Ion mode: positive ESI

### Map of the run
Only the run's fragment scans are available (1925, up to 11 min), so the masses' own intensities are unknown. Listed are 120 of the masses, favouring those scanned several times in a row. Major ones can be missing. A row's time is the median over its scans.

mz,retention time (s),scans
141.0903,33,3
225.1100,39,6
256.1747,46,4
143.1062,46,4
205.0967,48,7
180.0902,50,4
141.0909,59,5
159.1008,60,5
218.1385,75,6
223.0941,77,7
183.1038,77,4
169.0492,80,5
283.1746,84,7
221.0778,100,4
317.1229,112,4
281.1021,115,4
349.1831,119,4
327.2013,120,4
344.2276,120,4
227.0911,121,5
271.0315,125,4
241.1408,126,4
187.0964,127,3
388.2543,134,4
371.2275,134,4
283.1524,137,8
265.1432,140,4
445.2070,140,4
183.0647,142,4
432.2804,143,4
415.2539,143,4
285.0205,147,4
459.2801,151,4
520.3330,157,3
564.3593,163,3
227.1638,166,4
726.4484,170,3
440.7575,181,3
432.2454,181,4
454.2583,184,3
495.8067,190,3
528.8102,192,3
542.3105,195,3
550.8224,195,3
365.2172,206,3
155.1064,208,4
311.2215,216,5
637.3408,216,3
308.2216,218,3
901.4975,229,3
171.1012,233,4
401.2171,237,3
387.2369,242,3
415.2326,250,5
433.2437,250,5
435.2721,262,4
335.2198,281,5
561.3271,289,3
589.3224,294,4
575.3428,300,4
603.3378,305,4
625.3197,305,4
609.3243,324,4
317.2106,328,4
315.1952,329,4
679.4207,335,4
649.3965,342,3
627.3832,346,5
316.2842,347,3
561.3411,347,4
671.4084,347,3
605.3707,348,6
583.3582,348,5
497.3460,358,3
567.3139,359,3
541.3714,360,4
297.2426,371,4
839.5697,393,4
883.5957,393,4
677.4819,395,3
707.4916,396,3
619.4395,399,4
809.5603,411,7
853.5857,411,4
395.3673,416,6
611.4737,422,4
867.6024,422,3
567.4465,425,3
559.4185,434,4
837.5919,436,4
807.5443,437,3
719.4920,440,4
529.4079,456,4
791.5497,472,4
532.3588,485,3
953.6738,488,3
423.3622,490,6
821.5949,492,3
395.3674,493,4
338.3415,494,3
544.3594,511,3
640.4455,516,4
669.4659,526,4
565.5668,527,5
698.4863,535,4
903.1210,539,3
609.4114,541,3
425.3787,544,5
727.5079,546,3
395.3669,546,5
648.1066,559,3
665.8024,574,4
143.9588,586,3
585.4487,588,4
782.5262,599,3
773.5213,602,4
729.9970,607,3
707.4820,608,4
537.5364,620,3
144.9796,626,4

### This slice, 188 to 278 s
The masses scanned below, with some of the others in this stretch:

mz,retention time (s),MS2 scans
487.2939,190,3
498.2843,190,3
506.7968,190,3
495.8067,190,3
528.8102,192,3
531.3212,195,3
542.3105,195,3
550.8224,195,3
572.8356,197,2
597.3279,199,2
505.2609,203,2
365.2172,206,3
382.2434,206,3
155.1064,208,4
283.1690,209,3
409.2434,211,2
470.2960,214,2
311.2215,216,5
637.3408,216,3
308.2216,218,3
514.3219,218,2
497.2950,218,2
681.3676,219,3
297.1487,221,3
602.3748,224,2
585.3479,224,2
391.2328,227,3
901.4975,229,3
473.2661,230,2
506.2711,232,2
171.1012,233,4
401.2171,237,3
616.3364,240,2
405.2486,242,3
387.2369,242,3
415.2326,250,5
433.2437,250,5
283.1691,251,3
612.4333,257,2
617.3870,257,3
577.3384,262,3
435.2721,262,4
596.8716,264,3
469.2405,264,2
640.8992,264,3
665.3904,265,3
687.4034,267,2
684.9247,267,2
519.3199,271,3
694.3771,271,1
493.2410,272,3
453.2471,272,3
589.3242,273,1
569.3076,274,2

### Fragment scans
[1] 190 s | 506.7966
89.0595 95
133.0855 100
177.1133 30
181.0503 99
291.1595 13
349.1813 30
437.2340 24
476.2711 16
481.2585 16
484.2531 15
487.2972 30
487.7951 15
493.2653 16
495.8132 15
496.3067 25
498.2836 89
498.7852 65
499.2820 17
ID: Fragments with one fitting formula: 133.0855 C6H13O3+, 89.0595 C4H9O2+. Often a marker: 133.0855 (polyethylene glycol unit), 89.0595 (polyethylene glycol unit); isomers are possible.

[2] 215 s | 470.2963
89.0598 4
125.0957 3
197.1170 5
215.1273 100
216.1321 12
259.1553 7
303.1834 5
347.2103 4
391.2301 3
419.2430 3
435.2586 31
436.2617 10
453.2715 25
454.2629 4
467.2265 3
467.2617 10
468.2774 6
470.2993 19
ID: Likely formula C21H40O10 ([M+NH4]+, ion C21H44NO10+). Confidence 0.94.
Fragment ions: 89.0598 = C4H9O2+; 197.1170 = C11H17O3+; 215.1273 = C11H19O4+; 435.2586 = C21H39O9+; 454.2629 = C20H40NO10+; 470.2993 = precursor
Possible structures for C21H40O10 [M+NH4]+ (probability): O=C(O)CCCCCCCC(=O)OCCOCCOCCOCCOCCOCCO (in silico) (0.17); not listed (0.83)

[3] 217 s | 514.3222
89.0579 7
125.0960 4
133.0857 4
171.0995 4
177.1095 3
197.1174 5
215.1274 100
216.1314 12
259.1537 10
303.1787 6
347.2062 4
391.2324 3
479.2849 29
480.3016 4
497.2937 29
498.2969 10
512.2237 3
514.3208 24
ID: Likely formula C23H44O11 ([M+NH4]+, ion C23H48NO11+). Confidence 0.92.
Fragment ions: 125.0960 = C8H13O+; 197.1174 = C11H17O3+; 215.1274 = C11H19O4+; 259.1537 = C13H23O5+; 479.2849 = C23H43O10+; 497.2937 = C23H45O11+; 514.3208 = precursor
Possible structures for C23H44O11 [M+NH4]+ (probability): O=C(O)CCCCCCCC(=O)OCCOCCOCCOCCOCCOCCOCCO (in silico) (0.20); not listed (0.80)

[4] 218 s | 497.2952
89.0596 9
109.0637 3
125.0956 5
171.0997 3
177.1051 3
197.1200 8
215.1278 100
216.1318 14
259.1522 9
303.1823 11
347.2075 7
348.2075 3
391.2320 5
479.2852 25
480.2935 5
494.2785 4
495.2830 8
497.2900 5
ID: Appears at about the same time as scan 3, and together they fit one molecule, C23H44O11, as [M+NH4]+ there and [M+H]+ here. So this ion is probably C23H45O11+.
Fragment ions: 89.0596 = C4H9O2+; 125.0956 = C8H13O+; 215.1278 = C11H19O4+; 259.1522 = C13H23O5+; 391.2320 = C19H35O8+; 479.2852 = C23H43O10+; 497.2900 = precursor
Possible structures for C23H44O11 [M+H]+ (probability): O=C(O)CCCCCCCC(=O)OCCOCCOCCOCCOCCOCCOCCO (in silico) (0.17); not listed (0.83)

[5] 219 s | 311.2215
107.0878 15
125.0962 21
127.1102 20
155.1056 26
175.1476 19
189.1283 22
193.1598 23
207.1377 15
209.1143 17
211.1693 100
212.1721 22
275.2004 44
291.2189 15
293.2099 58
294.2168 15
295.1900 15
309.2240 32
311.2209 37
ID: Composition C18H31O4+; not identified further. Confidence 0.99.
Fragment ions: 125.0962 = C8H13O+; 155.1056 = C9H15O2+; 175.1476 = C13H19+; 207.1377 = C13H19O2+; 211.1693 = C13H23O2+; 275.2004 = C18H27O2+; 293.2099 = C18H29O3+; 294.2168 = C18H30O3+•; 295.1900 = C17H27O4+; 311.2209 = precursor

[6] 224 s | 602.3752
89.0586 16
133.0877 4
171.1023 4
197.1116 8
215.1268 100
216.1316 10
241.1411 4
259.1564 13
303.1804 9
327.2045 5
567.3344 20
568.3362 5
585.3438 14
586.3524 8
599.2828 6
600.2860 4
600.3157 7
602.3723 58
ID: Likely formula C27H52O13 ([M+NH4]+, ion C27H56NO13+). Confidence 0.93.
Fragment ions: 89.0586 = C4H9O2+; 215.1268 = C11H19O4+; 259.1564 = C16H21NO2+•; 303.1804 = C15H27O6+; 567.3344 = C27H51O12+; 585.3438 = C27H53O13+; 602.3723 = precursor
Possible structures for C27H52O13 [M+NH4]+ (probability): O=C(O)CCCCCCCC(=O)OCCOCCOCCOCCOCCOCCOCCOCCOCCO (in silico) (0.19); not listed (0.81)

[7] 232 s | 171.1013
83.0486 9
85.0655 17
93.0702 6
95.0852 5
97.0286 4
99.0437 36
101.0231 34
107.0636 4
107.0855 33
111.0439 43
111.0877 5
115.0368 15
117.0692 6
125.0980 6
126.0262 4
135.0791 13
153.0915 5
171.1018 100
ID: Likely formula C9H14O3 ([M+H]+, ion C9H15O3+). Confidence 0.92.
Fragment ions: 83.0486 = C5H7O+; 85.0655 = C5H9O+; 93.0702 = C7H9+; 95.0852 = C7H11+; 97.0286 = C5H5O2+; 99.0437 = C5H7O2+; 101.0231 = C4H5O3+; 107.0855 = C8H11+; 111.0439 = C6H7O2+; 117.0692 = C9H9+; 135.0791 = C9H11O+; 153.0915 = C9H13O2+; 171.1018 = precursor

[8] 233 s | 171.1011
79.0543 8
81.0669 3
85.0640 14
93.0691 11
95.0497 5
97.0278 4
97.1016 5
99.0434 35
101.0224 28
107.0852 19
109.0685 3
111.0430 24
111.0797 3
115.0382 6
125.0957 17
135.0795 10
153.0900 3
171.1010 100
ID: Composition C9H15O3+; not identified further. Confidence 1.00.
Fragment ions: 79.0543 = C6H7+; 85.0640 = C5H9O+; 93.0691 = C7H9+; 95.0497 = C6H7O+; 97.0278 = C5H5O2+; 97.1016 = C7H13+; 99.0434 = C5H7O2+; 101.0224 = C4H5O3+; 107.0852 = C8H11+; 111.0430 = C6H7O2+; 111.0797 = C7H11O+; 115.0382 = C5H7O3+; 125.0957 = C8H13O+; 135.0795 = C9H11O+; 153.0900 = C9H13O2+; 171.1010 = precursor

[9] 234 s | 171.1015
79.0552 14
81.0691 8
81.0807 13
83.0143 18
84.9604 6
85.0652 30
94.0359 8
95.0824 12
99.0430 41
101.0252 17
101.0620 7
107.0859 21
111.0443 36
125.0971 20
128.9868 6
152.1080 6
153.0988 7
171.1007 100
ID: Composition C9H15O3+; not identified further. Confidence 0.96.
Fragment ions: 81.0691 = C6H9+; 85.0652 = C5H9O+; 99.0430 = C5H7O2+; 107.0859 = C8H11+; 111.0443 = C6H7O2+; 171.1007 = precursor
Possible structures for C9H14O3 [M+H]+ (probability): 5-pentanoyloxolan-2-one, CCCCC(=O)C1CCC(=O)O1 (0.07); 3-(1-Hydroxy-2-methylproyl)-4-methyl-2(5H)-furanone, CC1=C(C(O)C(C)C)C(=O)OC1 (0.05); CC1=C(CCC(C)O)C(=O)OC1 (in silico) (0.03); not listed (0.85)

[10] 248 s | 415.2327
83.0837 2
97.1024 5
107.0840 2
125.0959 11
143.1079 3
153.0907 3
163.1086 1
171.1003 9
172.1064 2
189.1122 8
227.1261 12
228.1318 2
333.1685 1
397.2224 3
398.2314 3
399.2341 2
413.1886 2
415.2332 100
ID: Composition C21H35O8+; not identified further. Confidence 0.96.
Fragment ions: 125.0959 = C8H13O+; 153.0907 = C9H13O2+; 171.1003 = C9H15O3+; 189.1122 = C9H17O4+; 227.1261 = C12H19O4+; 333.1685 = C19H25O5+; 397.2224 = C21H33O7+; 415.2332 = precursor

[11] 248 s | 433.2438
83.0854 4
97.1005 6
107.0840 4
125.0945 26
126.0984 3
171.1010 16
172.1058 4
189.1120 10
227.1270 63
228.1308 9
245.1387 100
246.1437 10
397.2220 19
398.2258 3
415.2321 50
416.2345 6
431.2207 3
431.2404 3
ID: Best ion formula, uncertain: C21H37O9+.
Fragment ions: 97.1005 = C7H13+; 171.1010 = C9H15O3+; 189.1120 = C9H17O4+; 227.1270 = C12H19O4+; 245.1387 = C12H21O5+; 397.2220 = C21H33O7+; 415.2321 = C21H35O8+

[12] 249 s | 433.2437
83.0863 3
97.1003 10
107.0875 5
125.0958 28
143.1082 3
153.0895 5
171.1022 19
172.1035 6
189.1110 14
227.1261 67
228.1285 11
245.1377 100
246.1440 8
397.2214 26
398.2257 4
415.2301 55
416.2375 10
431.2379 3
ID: Best ion formula, uncertain: C21H37O9+.
Fragment ions: 97.1003 = C7H13+; 125.0958 = C8H13O+; 189.1110 = C9H17O4+; 227.1261 = C12H19O4+; 245.1377 = C12H21O5+; 397.2214 = C21H33O7+; 415.2301 = C21H35O8+; 416.2375 = C21H36O8+•

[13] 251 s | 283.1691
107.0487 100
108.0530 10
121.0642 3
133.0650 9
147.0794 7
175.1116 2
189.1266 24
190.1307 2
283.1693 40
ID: Composition C19H23O2+; not identified further. Confidence 1.00.
Fragment ions: 107.0487 = C7H7O+; 133.0650 = C9H9O+; 147.0794 = C10H11O+; 189.1266 = C13H17O+; 283.1693 = precursor
Possible structures for C19H24O3 [M+H-H2O]+ (probability): Centrolobol, Oc1ccc(CCCCC(O)CCc2ccc(O)cc2)cc1 (0.10); not listed (0.90)

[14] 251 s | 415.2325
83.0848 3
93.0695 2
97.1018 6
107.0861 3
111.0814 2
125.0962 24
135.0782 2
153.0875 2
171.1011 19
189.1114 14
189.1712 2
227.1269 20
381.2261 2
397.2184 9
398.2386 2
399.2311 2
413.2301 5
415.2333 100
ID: Composition C21H35O8+; not identified further. Confidence 0.96.
Fragment ions: 83.0848 = C6H11+; 93.0695 = C7H9+; 97.1018 = C7H13+; 107.0861 = C8H11+; 125.0962 = C8H13O+; 171.1011 = C9H15O3+; 189.1114 = C9H17O4+; 227.1269 = C12H19O4+

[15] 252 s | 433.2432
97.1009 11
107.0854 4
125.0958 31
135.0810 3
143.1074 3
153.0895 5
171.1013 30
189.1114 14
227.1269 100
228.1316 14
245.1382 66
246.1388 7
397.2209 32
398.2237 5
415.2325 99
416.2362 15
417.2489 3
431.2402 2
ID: Best ion formula, uncertain: C21H37O9+.
Fragment ions: 97.1009 = C7H13+; 107.0854 = C8H11+; 125.0958 = C8H13O+; 171.1013 = C9H15O3+; 189.1114 = C9H17O4+; 227.1269 = C12H19O4+; 245.1382 = C12H21O5+; 397.2209 = C21H33O7+; 415.2325 = C21H35O8+

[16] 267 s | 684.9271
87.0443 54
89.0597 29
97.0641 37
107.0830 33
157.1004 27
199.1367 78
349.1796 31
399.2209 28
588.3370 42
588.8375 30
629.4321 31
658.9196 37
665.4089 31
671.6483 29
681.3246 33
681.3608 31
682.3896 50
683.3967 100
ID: Fragments with one fitting formula: 157.1004 C12H13+, 89.0597 C4H9O2+, 87.0443 C4H7O2+. Often a marker: 89.0597 (polyethylene glycol unit); isomers are possible.

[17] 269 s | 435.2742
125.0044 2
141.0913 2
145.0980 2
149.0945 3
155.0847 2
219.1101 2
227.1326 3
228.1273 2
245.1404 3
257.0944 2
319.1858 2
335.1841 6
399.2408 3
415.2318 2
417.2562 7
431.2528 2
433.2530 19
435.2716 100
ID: Best ion formula, uncertain: C25H39O6+. This scan alone may not settle the call.

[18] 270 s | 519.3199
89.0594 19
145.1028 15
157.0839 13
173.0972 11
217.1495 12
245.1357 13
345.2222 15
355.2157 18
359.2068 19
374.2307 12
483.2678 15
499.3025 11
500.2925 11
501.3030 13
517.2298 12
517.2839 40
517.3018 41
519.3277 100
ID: Fragments with one fitting formula: 89.0594 C4H9O2+. Often a marker: 89.0594 (polyethylene glycol unit); isomers are possible.

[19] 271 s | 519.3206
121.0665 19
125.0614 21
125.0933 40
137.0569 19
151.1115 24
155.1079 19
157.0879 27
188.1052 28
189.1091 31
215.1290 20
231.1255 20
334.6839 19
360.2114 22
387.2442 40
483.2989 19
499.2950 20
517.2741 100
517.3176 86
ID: Losses from the precursor: 2 H2O to 483.2989. Fragments with one fitting formula: 151.1115 C10H15O+.

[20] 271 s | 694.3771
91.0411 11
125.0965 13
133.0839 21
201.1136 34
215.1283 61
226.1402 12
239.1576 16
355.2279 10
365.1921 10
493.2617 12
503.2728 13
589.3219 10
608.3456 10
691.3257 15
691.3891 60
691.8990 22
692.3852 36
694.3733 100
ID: Fragments with one fitting formula: 125.0965 C8H13O+.

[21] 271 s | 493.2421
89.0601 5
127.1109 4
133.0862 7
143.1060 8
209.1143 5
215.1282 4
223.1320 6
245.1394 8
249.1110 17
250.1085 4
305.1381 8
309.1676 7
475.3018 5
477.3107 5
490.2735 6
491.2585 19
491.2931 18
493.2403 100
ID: Fragments with one fitting formula: 133.0862 C6H13O3+, 89.0601 C4H9O2+. Often a marker: 133.0862 (polyethylene glycol unit), 89.0601 (polyethylene glycol unit); isomers are possible.

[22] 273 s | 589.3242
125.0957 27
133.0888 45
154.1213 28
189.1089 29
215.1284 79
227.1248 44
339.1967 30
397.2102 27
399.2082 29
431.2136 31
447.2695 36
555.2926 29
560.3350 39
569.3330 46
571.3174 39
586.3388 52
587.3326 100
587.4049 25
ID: Fragments with one fitting formula: 125.0957 C8H13O+.

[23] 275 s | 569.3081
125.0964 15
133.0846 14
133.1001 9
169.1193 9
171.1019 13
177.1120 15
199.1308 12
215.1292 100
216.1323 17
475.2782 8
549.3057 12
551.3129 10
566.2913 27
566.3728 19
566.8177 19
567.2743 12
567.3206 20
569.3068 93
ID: Fragments with one fitting formula: 171.1019 C9H15O3+, 133.1001 C10H13+, 125.0964 C8H13O+.

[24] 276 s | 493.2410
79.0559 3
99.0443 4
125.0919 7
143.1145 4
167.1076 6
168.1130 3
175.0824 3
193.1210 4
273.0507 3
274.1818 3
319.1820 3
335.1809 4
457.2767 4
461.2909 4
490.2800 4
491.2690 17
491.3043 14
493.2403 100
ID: Best ion formula, uncertain: C24H38NaO9+. This ion alone may not settle the call.

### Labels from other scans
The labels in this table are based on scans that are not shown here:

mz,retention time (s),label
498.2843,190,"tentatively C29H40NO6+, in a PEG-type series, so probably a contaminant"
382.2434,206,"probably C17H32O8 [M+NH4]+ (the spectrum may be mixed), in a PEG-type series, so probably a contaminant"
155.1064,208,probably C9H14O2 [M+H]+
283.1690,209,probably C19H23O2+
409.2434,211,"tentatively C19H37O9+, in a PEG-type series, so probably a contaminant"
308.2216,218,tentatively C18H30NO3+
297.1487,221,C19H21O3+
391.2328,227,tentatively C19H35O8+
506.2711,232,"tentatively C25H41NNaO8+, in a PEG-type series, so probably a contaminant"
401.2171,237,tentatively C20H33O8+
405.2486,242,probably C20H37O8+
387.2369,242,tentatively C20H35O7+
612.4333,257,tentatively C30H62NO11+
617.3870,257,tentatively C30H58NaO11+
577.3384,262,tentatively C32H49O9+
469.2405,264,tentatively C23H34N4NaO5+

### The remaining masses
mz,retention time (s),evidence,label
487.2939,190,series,"probably an ethoxylated polymer, in a series with steps of C2H4O"
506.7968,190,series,"probably an ethoxylated polymer, in a series with steps of C2H4O"
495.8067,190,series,"probably an ethoxylated polymer, in a series with steps of C2H4O"
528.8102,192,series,"probably an ethoxylated polymer, in a series with steps of C2H4O"
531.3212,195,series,"probably an ethoxylated polymer, in a series with steps of C2H4O"
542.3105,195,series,"probably an ethoxylated polymer, in a series with steps of C2H4O"
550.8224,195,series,"probably an ethoxylated polymer, in a series with steps of C2H4O"
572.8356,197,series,"probably an ethoxylated polymer, in a series with steps of C2H4O"
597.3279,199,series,"probably an ethoxylated polymer, in a series with steps of C2H4O"
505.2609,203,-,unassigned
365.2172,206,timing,"probably [M+H]+ of the molecule that gives 382.2434 (C17H32O8), in a PEG-type series, so probably a contaminant"
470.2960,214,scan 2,"probably C21H40O10 [M+NH4]+, in a PEG-type series, so probably a contaminant"
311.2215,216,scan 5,C18H31O4+
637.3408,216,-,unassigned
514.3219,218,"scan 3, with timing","probably [M+NH4]+ of the molecule that gives 497.2950 (C23H44O11), in a PEG-type series, so probably a contaminant"
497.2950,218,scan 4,"probably C23H44O11 [M+H]+, in a PEG-type series, so probably a contaminant"
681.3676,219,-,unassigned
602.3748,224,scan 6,"probably C27H52O13 [M+NH4]+, in a PEG-type series, so probably a contaminant"
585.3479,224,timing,"probably [M+H]+ of the molecule that gives 602.3748 (C27H52O13), in a PEG-type series, so probably a contaminant"
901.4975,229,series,"probably an ethoxylated polymer, in a series with steps of C2H4O"
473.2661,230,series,"probably an ethoxylated polymer, in a series with steps of C2H4O"
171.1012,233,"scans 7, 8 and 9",probably C9H14O3 [M+H]+
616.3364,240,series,"probably an ethoxylated polymer, in a series with steps of C2H4O"
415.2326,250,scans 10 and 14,C21H35O8+
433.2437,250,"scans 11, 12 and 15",tentatively C21H37O9+
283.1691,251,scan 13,C19H23O2+
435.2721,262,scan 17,tentatively C25H39O6+
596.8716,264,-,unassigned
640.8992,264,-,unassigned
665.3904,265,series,"probably an ethoxylated polymer, in a series with steps of C2H4O"
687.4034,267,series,"probably an ethoxylated polymer, in a series with steps of C2H4O"
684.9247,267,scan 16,unassigned
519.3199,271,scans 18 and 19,unassigned
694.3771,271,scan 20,unassigned
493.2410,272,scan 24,tentatively C24H38NaO9+
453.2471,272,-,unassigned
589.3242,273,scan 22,unassigned
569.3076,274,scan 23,unassigned

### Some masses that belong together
- At 206 s, 2 masses probably come from one molecule, C17H32O8, in a PEG-type series, so probably a contaminant: 382.2434 [M+NH4]+ and 365.2172 [M+H]+.
- At 218 s, 2 masses probably come from one molecule, C23H44O11, in a PEG-type series, so probably a contaminant: 497.2950 [M+H]+ and 514.3219 [M+NH4]+.
- At 224 s, 2 masses probably come from one molecule, C27H52O13, in a PEG-type series, so probably a contaminant: 602.3748 [M+NH4]+ and 585.3479 [M+H]+.